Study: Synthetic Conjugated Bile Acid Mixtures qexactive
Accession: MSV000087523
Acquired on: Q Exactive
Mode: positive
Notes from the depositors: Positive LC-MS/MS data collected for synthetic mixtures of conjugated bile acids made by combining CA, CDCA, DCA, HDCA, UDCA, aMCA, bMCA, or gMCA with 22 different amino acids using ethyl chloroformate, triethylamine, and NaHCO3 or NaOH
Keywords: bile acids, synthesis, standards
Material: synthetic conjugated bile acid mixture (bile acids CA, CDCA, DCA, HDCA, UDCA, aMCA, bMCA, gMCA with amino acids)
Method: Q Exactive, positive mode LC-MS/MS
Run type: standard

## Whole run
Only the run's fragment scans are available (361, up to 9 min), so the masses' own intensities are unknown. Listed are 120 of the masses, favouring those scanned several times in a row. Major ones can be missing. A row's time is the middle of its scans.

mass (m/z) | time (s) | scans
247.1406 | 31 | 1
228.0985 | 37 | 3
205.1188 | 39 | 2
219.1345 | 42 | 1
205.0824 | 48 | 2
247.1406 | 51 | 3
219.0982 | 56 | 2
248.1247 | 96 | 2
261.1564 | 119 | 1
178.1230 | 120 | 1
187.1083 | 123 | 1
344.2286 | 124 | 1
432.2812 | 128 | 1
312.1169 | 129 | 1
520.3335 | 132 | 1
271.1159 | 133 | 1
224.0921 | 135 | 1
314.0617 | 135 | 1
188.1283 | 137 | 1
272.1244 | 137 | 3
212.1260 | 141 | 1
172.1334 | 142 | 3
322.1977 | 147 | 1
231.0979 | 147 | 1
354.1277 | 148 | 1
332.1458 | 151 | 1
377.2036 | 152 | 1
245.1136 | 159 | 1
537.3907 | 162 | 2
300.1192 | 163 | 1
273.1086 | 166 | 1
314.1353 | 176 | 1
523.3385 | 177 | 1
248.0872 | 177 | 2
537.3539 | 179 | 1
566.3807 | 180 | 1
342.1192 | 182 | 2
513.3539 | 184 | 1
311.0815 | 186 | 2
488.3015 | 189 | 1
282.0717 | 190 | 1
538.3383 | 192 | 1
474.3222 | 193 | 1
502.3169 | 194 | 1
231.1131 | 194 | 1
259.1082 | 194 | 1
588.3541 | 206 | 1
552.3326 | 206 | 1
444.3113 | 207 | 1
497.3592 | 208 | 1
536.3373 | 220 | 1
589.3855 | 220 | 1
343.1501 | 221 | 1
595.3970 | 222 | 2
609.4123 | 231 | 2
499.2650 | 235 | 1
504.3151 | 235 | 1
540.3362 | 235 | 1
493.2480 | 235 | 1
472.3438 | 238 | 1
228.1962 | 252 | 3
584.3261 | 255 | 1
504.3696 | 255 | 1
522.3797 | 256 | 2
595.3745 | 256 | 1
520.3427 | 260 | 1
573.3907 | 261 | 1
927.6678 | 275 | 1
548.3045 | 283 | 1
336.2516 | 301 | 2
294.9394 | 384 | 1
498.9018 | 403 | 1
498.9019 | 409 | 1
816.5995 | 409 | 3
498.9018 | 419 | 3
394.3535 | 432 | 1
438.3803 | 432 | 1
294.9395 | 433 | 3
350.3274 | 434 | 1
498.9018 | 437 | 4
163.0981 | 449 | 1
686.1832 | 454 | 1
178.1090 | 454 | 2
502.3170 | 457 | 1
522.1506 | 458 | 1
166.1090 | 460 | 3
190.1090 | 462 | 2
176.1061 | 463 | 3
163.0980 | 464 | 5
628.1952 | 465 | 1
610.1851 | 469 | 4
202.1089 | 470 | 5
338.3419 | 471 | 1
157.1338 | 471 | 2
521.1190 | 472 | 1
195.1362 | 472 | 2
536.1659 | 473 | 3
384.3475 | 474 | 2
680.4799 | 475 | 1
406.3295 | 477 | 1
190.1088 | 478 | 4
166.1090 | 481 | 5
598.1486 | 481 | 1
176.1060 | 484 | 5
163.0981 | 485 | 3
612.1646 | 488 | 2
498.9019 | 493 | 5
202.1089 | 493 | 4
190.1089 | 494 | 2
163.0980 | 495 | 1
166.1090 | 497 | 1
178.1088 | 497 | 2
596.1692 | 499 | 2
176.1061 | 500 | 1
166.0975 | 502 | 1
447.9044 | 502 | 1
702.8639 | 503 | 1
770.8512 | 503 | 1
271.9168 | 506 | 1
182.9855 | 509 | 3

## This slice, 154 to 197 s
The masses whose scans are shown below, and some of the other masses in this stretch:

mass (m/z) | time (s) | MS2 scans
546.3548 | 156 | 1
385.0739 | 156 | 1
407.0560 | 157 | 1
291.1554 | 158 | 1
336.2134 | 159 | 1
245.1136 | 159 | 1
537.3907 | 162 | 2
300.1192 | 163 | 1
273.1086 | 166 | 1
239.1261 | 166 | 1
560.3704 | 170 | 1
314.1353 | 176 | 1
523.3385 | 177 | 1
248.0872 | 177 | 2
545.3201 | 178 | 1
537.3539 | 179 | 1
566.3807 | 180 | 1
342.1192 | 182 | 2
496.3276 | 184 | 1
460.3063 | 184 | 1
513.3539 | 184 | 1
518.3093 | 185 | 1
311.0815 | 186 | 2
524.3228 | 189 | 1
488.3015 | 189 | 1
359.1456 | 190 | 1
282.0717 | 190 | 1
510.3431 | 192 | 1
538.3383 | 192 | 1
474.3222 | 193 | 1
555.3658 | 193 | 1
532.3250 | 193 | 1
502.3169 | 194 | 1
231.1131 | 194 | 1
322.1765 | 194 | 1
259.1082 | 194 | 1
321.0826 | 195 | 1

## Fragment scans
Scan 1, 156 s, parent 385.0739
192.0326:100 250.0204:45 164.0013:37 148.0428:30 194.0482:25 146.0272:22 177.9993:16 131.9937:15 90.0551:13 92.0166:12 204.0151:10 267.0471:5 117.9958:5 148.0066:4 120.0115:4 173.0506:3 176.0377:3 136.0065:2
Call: Likely CCOC(=O)NC(CSSCC(NC(=O)OCC)C(=O)O)C(=O)O (C12H20N2O8S2, [M+H]+). Confidence 0.73. Likely class: Carboxylic acids and derivatives.
Peak assignments:
- 90.0551: C3H8NO2+
- 92.0166: C2H6NOS+
- 117.9958: C3H4NO2S+
- 146.0272: C5H8NO2S+
- 148.0428: C5H10NO2S+
- 164.0013: C4H6NO4S+
- 192.0326: C6H10NO4S+ (loss of C6H11NO4S)
- 194.0482: C6H12NO4S+ (loss of C6H9NO4S)
- 204.0151: C7H10NO2S2+ (loss of C5H11NO6)
- 250.0204: C8H12NO4S2+ (loss of C4H9NO4)
- 267.0471: C8H15N2O4S2+ (loss of C4H6O4)
Possible structures for C12H20N2O8S2 [M+H]+ (probability):
- CCOC(=O)NC(CSSCC(NC(=O)OCC)C(=O)O)C(=O)O: 0.73
- something else: 0.27

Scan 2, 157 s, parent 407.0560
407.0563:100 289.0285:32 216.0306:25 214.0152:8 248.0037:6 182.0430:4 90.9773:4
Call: Appears at about the same time as scan 1, and together they fit one molecule, C12H20N2O8S2, as [M+H]+ there and [M+Na]+ here. Tentatively CCOC(=O)NC(CSSCC(NC(=O)OCC)C(=O)O)C(=O)O (C12H20N2O8S2, [M+Na]+). Confidence 0.68. Likely class: Carboxylic acids and derivatives. This ion alone may not settle the call.
Peak assignments:
- 182.0430: C6H9NNaO4+
- 214.0152: C6H9NNaO4S+ (loss of C6H11NO4S)
- 216.0306: C6H11NNaO4S+ (loss of C6H9NO4S)
- 289.0285: C8H14N2NaO4S2+ (loss of C4H6O4)
- 407.0563: C12H20N2NaO8S2+ precursor

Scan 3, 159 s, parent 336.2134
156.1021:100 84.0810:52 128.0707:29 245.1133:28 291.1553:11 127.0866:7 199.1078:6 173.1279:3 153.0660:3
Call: Neutral losses: C2H7N to 291.1553. Tentative formulas, best first: C14H30N3O6+ 0.79. If right, neutral C14H29N3O6, [M+H]+. Under C14H30N3O6+: peaks explained: 291.1553 C12H23N2O6+, 156.1021 C8H14NO2+, 128.0707 C6H10NO2+, 127.0866 C6H11N2O+, 84.0810 C5H10N+. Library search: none.

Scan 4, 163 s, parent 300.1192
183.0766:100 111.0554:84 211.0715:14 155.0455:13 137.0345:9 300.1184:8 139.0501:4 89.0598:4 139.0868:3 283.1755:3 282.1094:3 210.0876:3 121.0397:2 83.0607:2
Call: Tentative composition C12H18N3O6+. Confidence 0.89.
Peak assignments:
- 111.0554: C5H7N2O+ (loss of C7H11NO5)
- 137.0345: C6H5N2O2+ (loss of C6H13NO4)
- 139.0501: C6H7N2O2+ (loss of C6H11NO4)
- 155.0455: C6H7N2O3+ (loss of C6H11NO3)
- 183.0766: C8H11N2O3+ (loss of C4H7NO3)
- 211.0715: C9H11N2O4+ (loss of C3H7NO2)
- 300.1184: C12H18N3O6+ precursor

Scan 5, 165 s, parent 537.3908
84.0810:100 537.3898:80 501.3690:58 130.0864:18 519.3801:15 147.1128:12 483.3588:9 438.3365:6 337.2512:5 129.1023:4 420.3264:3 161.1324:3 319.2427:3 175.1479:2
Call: Ion C30H53N2O6+, likely [M+H]+ of C30H52N2O6; structure open. Confidence 0.96. Likely class: Steroids and steroid derivatives.
Peak assignments:
- 84.0810: C5H10N+
- 129.1023: C6H13N2O+
- 130.0864: C6H12NO2+
- 147.1128: C6H15N2O2+
- 438.3365: C29H44NO2+
- 483.3588: C30H47N2O3+ (loss of 3 H2O)
- 501.3690: C30H49N2O4+ (loss of 2 H2O)
- 519.3801: C30H51N2O5+ (loss of H2O)
- 537.3898: C30H53N2O6+ precursor

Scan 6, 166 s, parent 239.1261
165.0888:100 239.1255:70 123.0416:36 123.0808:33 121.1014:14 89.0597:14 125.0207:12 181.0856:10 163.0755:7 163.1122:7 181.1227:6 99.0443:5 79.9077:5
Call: Ion C11H20NaO4+, likely [M+Na]+ of C11H20O4; structure open. Confidence 0.80.
Peak assignments:
- 89.0597: C4H9O2+ (loss of C7H11NaO2)
- 99.0443: C5H7O2+ (loss of C6H13NaO2)
- 121.1014: C9H13+
- 123.0416: C5H8NaO2+ (loss of C6H12O2)
- 123.0808: C8H11O+
- 125.0207: C4H6NaO3+ (loss of C7H14O)
- 163.1122: C11H15O+
- 165.0888: C8H14NaO2+ (loss of C3H6O2)
- 181.1227: C11H17O2+
- 239.1255: C11H20NaO4+ precursor

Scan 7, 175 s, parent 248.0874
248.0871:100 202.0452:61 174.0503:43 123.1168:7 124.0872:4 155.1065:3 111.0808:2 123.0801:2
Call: Neutral losses: C2H6O to 202.0452. Fragments with one fitting formula: 124.0872 C6H10N3+, 123.1168 C9H15+. Tentative formulas, best first: C10H19NO2PS+ 0.08. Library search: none.

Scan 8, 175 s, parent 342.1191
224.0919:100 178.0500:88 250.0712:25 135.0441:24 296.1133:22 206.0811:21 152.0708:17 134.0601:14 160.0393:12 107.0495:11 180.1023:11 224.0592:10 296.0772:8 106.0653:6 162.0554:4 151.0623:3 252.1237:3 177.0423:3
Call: The ion is C15H20NO8+. Confidence 0.99.
Peak assignments:
- 106.0653: C7H8N+
- 107.0495: C7H7O+
- 134.0601: C8H8NO+
- 135.0441: C8H7O2+
- 152.0708: C8H10NO2+ (loss of C7H10O6)
- 160.0393: C9H6NO2+ (loss of C6H14O6)
- 178.0500: C9H8NO3+ (loss of C6H12O5)
- 180.1023: C10H14NO2+ (loss of C5H6O6)
- 206.0811: C11H12NO3+ (loss of C4H8O5)
- 224.0919: C11H14NO4+ (loss of C4H6O4)
- 250.0712: C12H12NO5+ (loss of C3H8O3)
- 296.0772: C13H14NO7+ (loss of C2H6O)
- 296.1133: C14H18NO6+ (loss of CH2O2)

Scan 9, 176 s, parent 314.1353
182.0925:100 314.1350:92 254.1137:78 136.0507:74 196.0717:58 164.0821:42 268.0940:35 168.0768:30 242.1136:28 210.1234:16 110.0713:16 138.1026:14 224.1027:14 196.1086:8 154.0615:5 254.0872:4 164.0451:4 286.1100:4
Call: Tentative composition C13H20N3O6+. Confidence 0.67.
Peak assignments:
- 110.0713: C5H8N3+
- 136.0507: C6H6N3O+ (loss of C7H14O5)
- 138.1026: C7H12N3+ (loss of C6H8O6)
- 154.0615: C6H8N3O2+ (loss of C7H12O4)
- 164.0451: C7H6N3O2+ (loss of C6H14O4)
- 164.0821: C8H10N3O+ (loss of C5H10O5)
- 168.0768: C7H10N3O2+ (loss of C6H10O4)
- 182.0925: C8H12N3O2+ (loss of C5H8O4)
- 196.0717: C8H10N3O3+ (loss of C5H10O3)
- 196.1086: C9H14N3O2+ (loss of C4H6O4)
- 210.1234: C10H16N3O2+ (loss of C3H4O4)
- 224.1027: C10H14N3O3+ (loss of C3H6O3)
- 242.1136: C10H16N3O4+ (loss of C3H4O2)
- 254.1137: C11H16N3O4+ (loss of C2H4O2)
- 314.1350: C13H20N3O6+ precursor

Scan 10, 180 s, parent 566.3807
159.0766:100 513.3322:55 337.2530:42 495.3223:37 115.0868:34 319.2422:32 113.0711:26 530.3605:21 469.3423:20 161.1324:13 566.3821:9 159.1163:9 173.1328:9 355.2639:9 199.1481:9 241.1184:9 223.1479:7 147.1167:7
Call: [M+H]+ of C30H51N3O7; probably Citrulline-CA, CC(CCC(=O)NC(CCCNC(N)=O)C(=O)O)C1CCC2C3C(O)CC4CC(O)CCC4(C)C3CC(O)C12C or a near isomer. Confidence 0.81. Likely class: Steroids and steroid derivatives.
Peak assignments:
- 113.0711: C5H9N2O+
- 115.0868: C5H11N2O+
- 147.1167: C11H15+
- 159.0766: C6H11N2O3+
- 159.1163: C12H15+
- 161.1324: C12H17+
- 173.1328: C13H17+
- 199.1481: C15H19+
- 223.1479: C17H19+
- 241.1184: C11H17N2O4+
- 355.2639: C24H35O2+
- 469.3423: C29H45N2O3+
- 495.3223: C30H43N2O4+
- 513.3322: C30H45N2O5+ (loss of 2 H2O + NH3)
- 530.3605: C30H48N3O5+ (loss of 2 H2O)
- 566.3821: C30H52N3O7+ precursor

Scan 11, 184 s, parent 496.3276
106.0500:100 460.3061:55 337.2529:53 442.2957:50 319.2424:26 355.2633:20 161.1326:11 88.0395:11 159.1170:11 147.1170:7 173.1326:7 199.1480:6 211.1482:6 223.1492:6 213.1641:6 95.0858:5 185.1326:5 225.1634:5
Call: Ion C27H46NO7+, likely [M+H]+ of C27H45NO7; structure open. Confidence 0.99. Likely class: Steroids and steroid derivatives.
Peak assignments:
- 88.0395: C3H6NO2+
- 95.0858: C7H11+
- 106.0500: C3H8NO3+
- 147.1170: C11H15+
- 159.1170: C12H15+
- 161.1326: C12H17+
- 173.1326: C13H17+
- 185.1326: C14H17+
- 199.1480: C15H19+
- 211.1482: C16H19+
- 213.1641: C16H21+
- 223.1492: C17H19+
- 225.1634: C17H21+
- 319.2424: C24H31+
- 337.2529: C24H33O+
- 355.2633: C24H35O2+
- 442.2957: C27H40NO4+ (loss of 3 H2O)
- 460.3061: C27H42NO5+ (loss of 2 H2O)

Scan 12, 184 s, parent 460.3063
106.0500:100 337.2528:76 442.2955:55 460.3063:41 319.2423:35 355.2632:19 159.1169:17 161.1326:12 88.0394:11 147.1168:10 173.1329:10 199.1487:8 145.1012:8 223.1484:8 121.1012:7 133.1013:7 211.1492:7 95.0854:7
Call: Appears at about the same time as scan 11, and together they fit one molecule, C27H45NO7, as [M+H]+ there and [M+H-2H2O]+ here. That would make the ion C27H42NO5+.
Peak assignments:
- 88.0394: C3H6NO2+
- 95.0854: C7H11+
- 106.0500: C3H8NO3+
- 121.1012: C9H13+
- 133.1013: C10H13+
- 145.1012: C11H13+
- 147.1168: C11H15+
- 159.1169: C12H15+
- 161.1326: C12H17+
- 173.1329: C13H17+
- 199.1487: C15H19+
- 211.1492: C16H19+
- 223.1484: C17H19+
- 319.2423: C24H31+
- 337.2528: C24H33O+ (loss of C3H9NO4)
- 355.2632: C24H35O2+ (loss of C3H7NO3)
- 442.2955: C27H40NO4+ (loss of H2O)
- 460.3063: C27H42NO5+ precursor

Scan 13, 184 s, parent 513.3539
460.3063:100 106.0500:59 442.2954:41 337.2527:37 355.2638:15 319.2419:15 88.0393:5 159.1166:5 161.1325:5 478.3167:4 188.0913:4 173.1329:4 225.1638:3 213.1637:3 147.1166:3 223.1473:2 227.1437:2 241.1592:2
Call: Appears at about the same time as scan 11, and together they fit one molecule, C27H45NO7, as [M+H]+ there and [M+NH4]+ here. Tentatively Ser-CA, CC(CCC(=O)NC(CO)C(=O)O)C1CCC2C3C(O)CC4CC(O)CCC4(C)C3CC(O)C12C (C27H45NO7, [M+NH4]+). Confidence 0.69. Likely class: Steroids and steroid derivatives.
Peak assignments:
- 88.0393: C3H6NO2+
- 106.0500: C3H8NO3+
- 159.1166: C12H15+
- 161.1325: C12H17+
- 319.2419: C24H31+
- 337.2527: C24H33O+
- 355.2638: C24H35O2+
- 442.2954: C27H40NO4+
- 460.3063: C27H42NO5+ (loss of 2 H2O + NH3)
- 478.3167: C27H44NO6+ (loss of H2O + NH3)
Possible structures for C27H45NO7 [M+NH4]+ (probability):
- Ser-CA, CC(CCC(=O)NC(CO)C(=O)O)C1CCC2C3C(O)CC4CC(O)CCC4(C)C3CC(O)C12C: 0.69
- something else: 0.31

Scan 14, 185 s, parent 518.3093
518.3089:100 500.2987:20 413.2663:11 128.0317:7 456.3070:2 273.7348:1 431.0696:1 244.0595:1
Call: Comes out with scan 13, and the two masses fit one molecule, C27H45NO7, as [M+NH4]+ there and [M+Na]+ here. [M+Na]+ of C27H45NO7; probably Ser-CA, CC(CCC(=O)NC(CO)C(=O)O)C1CCC2C3C(O)CC4CC(O)CCC4(C)C3CC(O)C12C or a near isomer. Confidence 0.90. Likely class: Steroids and steroid derivatives.
Peak assignments:
- 128.0317: C3H7NNaO3+
- 413.2663: C24H38NaO4+ (loss of C3H7NO3)
- 500.2987: C27H43NNaO6+ (loss of H2O)
- 518.3089: C27H45NNaO7+ precursor
Possible structures for C27H45NO7 [M+Na]+ (probability):
- Ser-CA, CC(CCC(=O)NC(CO)C(=O)O)C1CCC2C3C(O)CC4CC(O)CCC4(C)C3CC(O)C12C: 0.26
- something else: 0.74

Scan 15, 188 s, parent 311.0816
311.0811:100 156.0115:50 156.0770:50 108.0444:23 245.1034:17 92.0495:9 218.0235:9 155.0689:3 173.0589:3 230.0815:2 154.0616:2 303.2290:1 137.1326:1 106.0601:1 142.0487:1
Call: [M+H]+ of Sulfadimethoxine (C12H14N4O4S); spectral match. COc1cc(NS(=O)(=O)c2ccc(N)cc2)nc(OC)n1. Compound class: Benzenoids > Benzene and substituted derivatives.
Peak assignments:
- 92.0495: C6H6N+
- 108.0444: C6H6NO+
- 154.0616: C6H8N3O2+ (loss of C6H7NO2S)
- 156.0115: C6H6NO2S+ (loss of C6H9N3O2)
- 156.0770: C6H10N3O2+ (loss of C6H5NO2S)
- 218.0235: C6H8N3O4S+ (loss of C6H7N)
- 245.1034: C12H13N4O2+ (loss of H2O2S)
- 311.0811: C12H15N4O4S+ precursor

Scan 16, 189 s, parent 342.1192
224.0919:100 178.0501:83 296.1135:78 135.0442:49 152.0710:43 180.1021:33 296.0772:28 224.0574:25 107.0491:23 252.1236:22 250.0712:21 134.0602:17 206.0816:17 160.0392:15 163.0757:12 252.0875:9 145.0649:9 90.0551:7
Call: The ion is C15H20NO8+. Confidence 0.99.
Peak assignments:
- 90.0551: C3H8NO2+
- 107.0491: C7H7O+
- 134.0602: C8H8NO+
- 135.0442: C8H7O2+
- 145.0649: C10H9O+ (loss of C5H11NO7)
- 152.0710: C8H10NO2+ (loss of C7H10O6)
- 160.0392: C9H6NO2+ (loss of C6H14O6)
- 163.0757: C10H11O2+ (loss of C5H9NO6)
- 178.0501: C9H8NO3+ (loss of C6H12O5)
- 180.1021: C10H14NO2+ (loss of C5H6O6)
- 206.0816: C11H12NO3+ (loss of C4H8O5)
- 224.0919: C11H14NO4+ (loss of C4H6O4)
- 250.0712: C12H12NO5+ (loss of C3H8O3)
- 252.0875: C12H14NO5+ (loss of C3H6O3)
- 252.1236: C13H18NO4+ (loss of C2H2O4)
- 296.0772: C13H14NO7+ (loss of C2H6O)
- 296.1135: C14H18NO6+ (loss of CH2O2)

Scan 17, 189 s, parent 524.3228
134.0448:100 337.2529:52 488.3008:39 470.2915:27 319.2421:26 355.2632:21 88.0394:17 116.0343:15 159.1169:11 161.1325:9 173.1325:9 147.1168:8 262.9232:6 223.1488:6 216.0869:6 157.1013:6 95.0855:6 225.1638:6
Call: Ion C28H46NO8+, likely [M+H]+ of C28H45NO8; structure open. Confidence 0.97. Likely class: Steroids and steroid derivatives.
Peak assignments:
- 88.0394: C3H6NO2+
- 95.0855: C7H11+
- 116.0343: C4H6NO3+
- 134.0448: C4H8NO4+
- 147.1168: C11H15+
- 157.1013: C12H13+
- 159.1169: C12H15+
- 161.1325: C12H17+
- 173.1325: C13H17+
- 216.0869: C9H14NO5+
- 223.1488: C17H19+
- 225.1638: C17H21+
- 355.2632: C24H35O2+ (loss of C4H11NO6)
- 470.2915: C28H40NO5+ (loss of 3 H2O)
- 488.3008: C28H42NO6+ (loss of 2 H2O)

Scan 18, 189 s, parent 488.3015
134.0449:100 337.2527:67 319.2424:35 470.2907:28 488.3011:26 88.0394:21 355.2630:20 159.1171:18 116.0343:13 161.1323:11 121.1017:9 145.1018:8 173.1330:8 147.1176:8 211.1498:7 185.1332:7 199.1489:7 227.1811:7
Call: Comes out with scan 17, and the two masses fit one molecule, C28H45NO8, as [M+H]+ there and [M+H-2H2O]+ here. That would make the ion C28H42NO6+.
Peak assignments:
- 88.0394: C3H6NO2+
- 116.0343: C4H6NO3+
- 121.1017: C9H13+
- 134.0449: C4H8NO4+
- 145.1018: C11H13+
- 147.1176: C11H15+
- 159.1171: C12H15+
- 161.1323: C12H17+
- 173.1330: C13H17+
- 185.1332: C14H17+
- 199.1489: C15H19+
- 319.2424: C24H31+ (loss of C4H11NO6)
- 337.2527: C24H33O+ (loss of C4H9NO5)
- 355.2630: C24H35O2+ (loss of C4H7NO4)
- 470.2907: C28H40NO5+ (loss of H2O)
- 488.3011: C28H42NO6+ precursor

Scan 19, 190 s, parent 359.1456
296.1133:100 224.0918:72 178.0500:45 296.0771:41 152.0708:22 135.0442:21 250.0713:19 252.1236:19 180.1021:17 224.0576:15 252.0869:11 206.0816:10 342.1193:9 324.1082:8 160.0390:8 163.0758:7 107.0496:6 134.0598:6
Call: Tentative composition C15H23N2O8+. Confidence 0.83.
Peak assignments:
- 107.0496: C7H7O+
- 134.0598: C8H8NO+
- 135.0442: C8H7O2+
- 152.0708: C8H10NO2+
- 160.0390: C9H6NO2+
- 163.0758: C10H11O2+ (loss of C5H12N2O6)
- 178.0500: C9H8NO3+ (loss of C6H15NO5)
- 180.1021: C10H14NO2+ (loss of C5H9NO6)
- 206.0816: C11H12NO3+ (loss of C4H11NO5)
- 224.0576: C13H8N2O2+•
- 224.0918: C11H14NO4+ (loss of C4H9NO4)
- 250.0713: C12H12NO5+
- 252.0869: C12H14NO5+ (loss of C3H9NO3)
- 252.1236: C13H18NO4+ (loss of C2H5NO4)
- 296.0771: C13H14NO7+
- 296.1133: C14H18NO6+ (loss of CH5NO2)
- 324.1082: C15H18NO7+ (loss of H2O + NH3)
- 342.1193: C15H20NO8+ (loss of NH3)

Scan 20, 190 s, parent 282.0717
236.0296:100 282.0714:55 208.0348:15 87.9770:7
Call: Neutral losses: C2H6O to 236.0296. Tentative formulas, best first: C7H18NNaO7P+ 0.33. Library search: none.

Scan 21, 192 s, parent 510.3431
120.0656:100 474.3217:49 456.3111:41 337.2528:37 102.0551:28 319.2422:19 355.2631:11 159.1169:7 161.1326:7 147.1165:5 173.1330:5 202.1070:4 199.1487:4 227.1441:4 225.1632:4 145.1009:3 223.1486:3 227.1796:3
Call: Ion C28H48NO7+, likely [M+H]+ of C28H47NO7; structure open. Confidence 0.95. Likely class: Steroids and steroid derivatives.
Peak assignments:
- 102.0551: C4H8NO2+
- 120.0656: C4H10NO3+
- 147.1165: C11H15+
- 159.1169: C12H15+
- 161.1326: C12H17+
- 173.1330: C13H17+
- 199.1487: C15H19+
- 202.1070: C9H16NO4+
- 456.3111: C28H42NO4+ (loss of 3 H2O)
- 474.3217: C28H44NO5+ (loss of 2 H2O)
Possible structures for C28H47NO7 [M+H]+ (probability):
- Thr-bMCA, CC(O)C(NC(=O)CCC(C)C1CCC2C3C(O)C(O)C4CC(O)CCC4(C)C3CCC12C)C(=O)O (in silico): 0.04
- Thr-CA, CC(O)C(NC(=O)CCC(C)C1CCC2C3C(O)CC4CC(O)CCC4(C)C3CC(O)C12C)C(=O)O: 0.03
- CC(CCC(=O)NC(CCO)C(=O)O)C1CCC2C3C(O)C(O)C4CC(O)CCC4(C)C3CCC12C (in silico): 0.03
- something else: 0.90

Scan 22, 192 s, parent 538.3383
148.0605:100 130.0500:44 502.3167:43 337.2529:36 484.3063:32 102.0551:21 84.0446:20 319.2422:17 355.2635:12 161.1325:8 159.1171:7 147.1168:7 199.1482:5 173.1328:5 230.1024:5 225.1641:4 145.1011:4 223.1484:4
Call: [M+H]+ of C29H47NO8: Glu-CA, CC(CCC(=O)NC(CCC(=O)O)C(=O)O)C1CCC2C3C(O)CC4CC(O)CCC4(C)C3CC(O)C12C, or an isomer much like it. Confidence 0.94. Likely class: Steroids and steroid derivatives.
Peak assignments:
- 84.0446: C4H6NO+
- 102.0551: C4H8NO2+
- 130.0500: C5H8NO3+
- 145.1011: C11H13+
- 147.1168: C11H15+
- 148.0605: C5H10NO4+
- 159.1171: C12H15+
- 161.1325: C12H17+
- 173.1328: C13H17+
- 199.1482: C15H19+
- 223.1484: C17H19+
- 225.1641: C17H21+
- 230.1024: C10H16NO5+
- 355.2635: C24H35O2+ (loss of C5H13NO6)
- 484.3063: C29H42NO5+ (loss of 3 H2O)
- 502.3167: C29H44NO6+ (loss of 2 H2O)
Possible structures for C29H47NO8 [M+H]+ (probability):
- Glu-CA, CC(CCC(=O)NC(CCC(=O)O)C(=O)O)C1CCC2C3C(O)CC4CC(O)CCC4(C)C3CC(O)C12C: 0.37
- something else: 0.63

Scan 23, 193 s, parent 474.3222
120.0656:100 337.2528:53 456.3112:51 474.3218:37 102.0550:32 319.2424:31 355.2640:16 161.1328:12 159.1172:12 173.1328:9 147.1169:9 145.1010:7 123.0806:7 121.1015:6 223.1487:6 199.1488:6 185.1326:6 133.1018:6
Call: Appears at about the same time as scan 21, and the two masses fit one molecule, C28H47NO7, as [M+H]+ there and [M+H-2H2O]+ here. That would make the ion C28H44NO5+.
Peak assignments:
- 102.0550: C4H8NO2+
- 120.0656: C4H10NO3+
- 121.1015: C9H13+
- 123.0806: C8H11O+
- 133.1018: C10H13+
- 145.1010: C11H13+
- 147.1169: C11H15+
- 159.1172: C12H15+
- 161.1328: C12H17+
- 173.1328: C13H17+
- 185.1326: C14H17+
- 199.1488: C15H19+
- 223.1487: C17H19+
- 337.2528: C24H33O+ (loss of C4H11NO4)
- 355.2640: C24H35O2+ (loss of C4H9NO3)
- 456.3112: C28H42NO4+ (loss of H2O)
- 474.3218: C28H44NO5+ precursor

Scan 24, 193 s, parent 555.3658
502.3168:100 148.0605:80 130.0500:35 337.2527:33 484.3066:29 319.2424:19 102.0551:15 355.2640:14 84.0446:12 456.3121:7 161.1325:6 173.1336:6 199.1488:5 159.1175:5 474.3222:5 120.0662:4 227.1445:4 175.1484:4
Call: Appears at about the same time as scan 22, and the two masses fit one molecule, C29H47NO8, as [M+H]+ there and [M+NH4]+ here. The ion is then C29H51N2O8+.
Peak assignments:
- 84.0446: C4H6NO+
- 102.0551: C4H8NO2+
- 120.0662: C4H10NO3+
- 130.0500: C5H8NO3+
- 148.0605: C5H10NO4+
- 159.1175: C12H15+
- 161.1325: C12H17+
- 173.1336: C13H17+
- 199.1488: C15H19+
- 456.3121: C28H42NO4+
- 474.3222: C28H44NO5+
- 484.3066: C29H42NO5+
- 502.3168: C29H44NO6+ (loss of 2 H2O + NH3)
Possible structures for C29H47NO8 [M+NH4]+ (probability):
- Glu-CA, CC(CCC(=O)NC(CCC(=O)O)C(=O)O)C1CCC2C3C(O)CC4CC(O)CCC4(C)C3CC(O)C12C: 0.28
- Glu-aMCA, CC(CCC(=O)NC(CCC(=O)O)C(=O)O)C1CCC2C3C(O)C(O)C4CC(O)CCC4(C)C3CCC12C (in silico): 0.12
- something else: 0.60

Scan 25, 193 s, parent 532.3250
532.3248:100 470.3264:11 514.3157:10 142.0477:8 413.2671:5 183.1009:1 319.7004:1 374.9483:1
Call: Appears at about the same time as scan 21, and together they fit one molecule, C28H47NO7, as [M+H]+ there and [M+Na]+ here. That would make the ion C28H47NNaO7+.
Peak assignments:
- 142.0477: C4H9NNaO3+
- 183.1009: C10H15O3+
- 413.2671: C24H38NaO4+ (loss of C4H9NO3)
- 514.3157: C28H45NNaO6+ (loss of H2O)
- 532.3248: C28H47NNaO7+ precursor

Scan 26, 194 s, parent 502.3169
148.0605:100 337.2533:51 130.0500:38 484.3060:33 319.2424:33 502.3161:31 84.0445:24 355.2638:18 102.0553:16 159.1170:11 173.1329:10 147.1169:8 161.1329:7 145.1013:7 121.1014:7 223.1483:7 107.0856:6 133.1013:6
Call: Elutes with scan 22, and the two masses fit one molecule, C29H47NO8, as [M+H]+ there and [M+H-2H2O]+ here. The ion is then C29H44NO6+.
Peak assignments:
- 102.0553: C4H8NO2+
- 107.0856: C8H11+
- 121.1014: C9H13+
- 130.0500: C5H8NO3+
- 133.1013: C10H13+
- 145.1013: C11H13+
- 147.1169: C11H15+
- 148.0605: C5H10NO4+
- 159.1170: C12H15+
- 161.1329: C12H17+
- 173.1329: C13H17+
- 223.1483: C17H19+
- 319.2424: C24H31+ (loss of C5H13NO6)
- 337.2533: C24H33O+ (loss of C5H11NO5)
- 355.2638: C24H35O2+ (loss of C5H9NO4)
- 484.3060: C29H42NO5+ (loss of H2O)
- 502.3161: C29H44NO6+ precursor

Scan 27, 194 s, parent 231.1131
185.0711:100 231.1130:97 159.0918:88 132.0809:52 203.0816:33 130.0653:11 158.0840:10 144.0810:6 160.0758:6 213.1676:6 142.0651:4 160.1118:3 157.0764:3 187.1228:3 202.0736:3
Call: The ion is C13H15N2O2+. Confidence 0.99.
Peak assignments:
- 130.0653: C9H8N+ (loss of C4H7NO2)
- 132.0809: C9H10N+ (loss of C4H5NO2)
- 144.0810: C10H10N+ (loss of C3H5NO2)
- 158.0840: C10H10N2+•
- 159.0918: C10H11N2+ (loss of C3H4O2)
- 160.0758: C10H10NO+ (loss of C3H5NO)
- 185.0711: C11H9N2O+ (loss of C2H6O)
- 203.0816: C11H11N2O2+ (loss of C2H4)
- 231.1130: C13H15N2O2+ precursor

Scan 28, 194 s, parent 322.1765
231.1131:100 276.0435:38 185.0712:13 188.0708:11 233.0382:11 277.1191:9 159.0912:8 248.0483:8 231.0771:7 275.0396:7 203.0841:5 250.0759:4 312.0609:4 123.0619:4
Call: The ion is C16H24N3O4+. Confidence 0.99. Likely class: Carboxylic acids and derivatives.
Peak assignments:
- 159.0912: C10H11N2+ (loss of C6H13NO4)
- 188.0708: C11H10NO2+ (loss of C5H14N2O2)
- 231.1131: C13H15N2O2+ (loss of C3H9NO2)
- 277.1191: C14H17N2O4+ (loss of C2H7N)

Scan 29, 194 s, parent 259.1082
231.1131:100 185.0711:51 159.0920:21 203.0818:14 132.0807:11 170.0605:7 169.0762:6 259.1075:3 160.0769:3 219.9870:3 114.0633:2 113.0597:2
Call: The ion is C14H15N2O3+. Confidence 0.94.
Peak assignments:
- 132.0807: C9H10N+ (loss of C5H5NO3)
- 159.0920: C10H11N2+ (loss of C4H4O3)
- 169.0762: C11H9N2+ (loss of C3H6O3)
- 170.0605: C11H8NO+ (loss of C3H7NO2)
- 185.0711: C11H9N2O+ (loss of C3H6O2)
- 203.0818: C11H11N2O2+ (loss of C3H4O)
- 231.1131: C13H15N2O2+ (loss of CO)
- 259.1075: C14H15N2O3+ precursor

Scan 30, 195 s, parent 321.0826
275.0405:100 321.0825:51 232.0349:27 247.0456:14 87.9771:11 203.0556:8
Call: Neutral losses: C2H6O to 275.0405. Tentative formulas, best first: C9H19N2NaO7P+ 0.11. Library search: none.

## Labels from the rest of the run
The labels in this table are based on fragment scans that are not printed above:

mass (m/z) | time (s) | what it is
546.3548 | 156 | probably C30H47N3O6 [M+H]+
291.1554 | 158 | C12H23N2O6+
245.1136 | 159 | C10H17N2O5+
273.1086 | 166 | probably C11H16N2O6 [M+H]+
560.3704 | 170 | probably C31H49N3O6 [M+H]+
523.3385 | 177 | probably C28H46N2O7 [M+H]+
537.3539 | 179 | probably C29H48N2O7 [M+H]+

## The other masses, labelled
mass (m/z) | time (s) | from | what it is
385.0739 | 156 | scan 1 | likely CCOC(=O)NC(CSSCC(NC(=O)OCC)C(=O)O)C(=O)O, C12H20N2O8S2 [M+H]+
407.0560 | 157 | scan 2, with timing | probably [M+Na]+ of the molecule that gives 385.0739 (likely CCOC(=O)NC(CSSCC(NC(=O)OCC)C(=O)O)C(=O)O)
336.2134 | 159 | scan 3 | no label
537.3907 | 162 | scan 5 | probably C30H52N2O6 [M+H]+
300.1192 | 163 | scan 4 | tentatively C12H18N3O6+
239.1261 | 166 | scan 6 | probably C11H20O4 [M+Na]+
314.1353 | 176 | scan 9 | tentatively C13H20N3O6+
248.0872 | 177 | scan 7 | no label
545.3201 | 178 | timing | probably [M+Na]+ of the molecule that gives 523.3385 (C28H46N2O7)
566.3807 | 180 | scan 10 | likely Citrulline-CA or an isomer, C30H51N3O7 [M+H]+
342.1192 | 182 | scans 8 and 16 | C15H20NO8+
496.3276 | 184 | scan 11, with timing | probably [M+H]+ of the molecule that gives 518.3093 (likely Ser-CA or an isomer)
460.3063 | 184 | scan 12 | C27H42NO5+
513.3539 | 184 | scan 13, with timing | probably [M+NH4]+ of the molecule that gives 518.3093 (likely Ser-CA or an isomer)
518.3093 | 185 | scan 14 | likely Ser-CA or an isomer, C27H45NO7 [M+Na]+
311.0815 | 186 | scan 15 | putatively Sulfadimethoxine, C12H14N4O4S [M+H]+, often an added standard
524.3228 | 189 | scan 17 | probably C28H45NO8 [M+H]+
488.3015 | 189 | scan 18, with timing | probably [M+H-2H2O]+ of the molecule that gives 524.3228 (C28H45NO8)
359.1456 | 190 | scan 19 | tentatively C15H23N2O8+
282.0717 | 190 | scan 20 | no label
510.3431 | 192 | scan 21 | probably C28H47NO7 [M+H]+
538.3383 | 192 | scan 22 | Glu-CA or an isomer, C29H47NO8 [M+H]+
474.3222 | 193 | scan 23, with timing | probably [M+H-2H2O]+ of the molecule that gives 510.3431 (C28H47NO7)
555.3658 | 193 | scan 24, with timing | probably [M+NH4]+ of the molecule that gives 538.3383 (Glu-CA or an isomer)
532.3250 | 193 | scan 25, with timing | probably [M+Na]+ of the molecule that gives 510.3431 (C28H47NO7)
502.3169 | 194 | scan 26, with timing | probably [M+H-2H2O]+ of the molecule that gives 538.3383 (Glu-CA or an isomer)
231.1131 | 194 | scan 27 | C13H15N2O2+
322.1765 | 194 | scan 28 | C16H24N3O4+
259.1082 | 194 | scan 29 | C14H15N2O3+
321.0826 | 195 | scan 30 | no label

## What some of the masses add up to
- At 156 s, 2 masses probably come from one molecule, likely CCOC(=O)NC(CSSCC(NC(=O)OCC)C(=O)O)C(=O)O (C12H20N2O8S2): 385.0739 [M+H]+ and 407.0560 [M+Na]+.
- At 177 s, 2 masses probably come from one molecule, C28H46N2O7: 523.3385 [M+H]+ and 545.3201 [M+Na]+.
- At 185 s, 3 masses probably come from one molecule, likely Ser-CA or an isomer (C27H45NO7): 518.3093 [M+Na]+, 496.3276 [M+H]+ and 513.3539 [M+NH4]+.
- At 189 s, 2 masses probably come from one molecule, C28H45NO8: 524.3228 [M+H]+ and 488.3015 [M+H-2H2O]+.
- At 192 s, 3 masses probably come from one molecule, C28H47NO7: 510.3431 [M+H]+, 532.3250 [M+Na]+ and 474.3222 [M+H-2H2O]+.
- At 192 s, 3 masses probably come from one molecule, Glu-CA or an isomer (C29H47NO8): 538.3383 [M+H]+, 555.3658 [M+NH4]+ and 502.3169 [M+H-2H2O]+.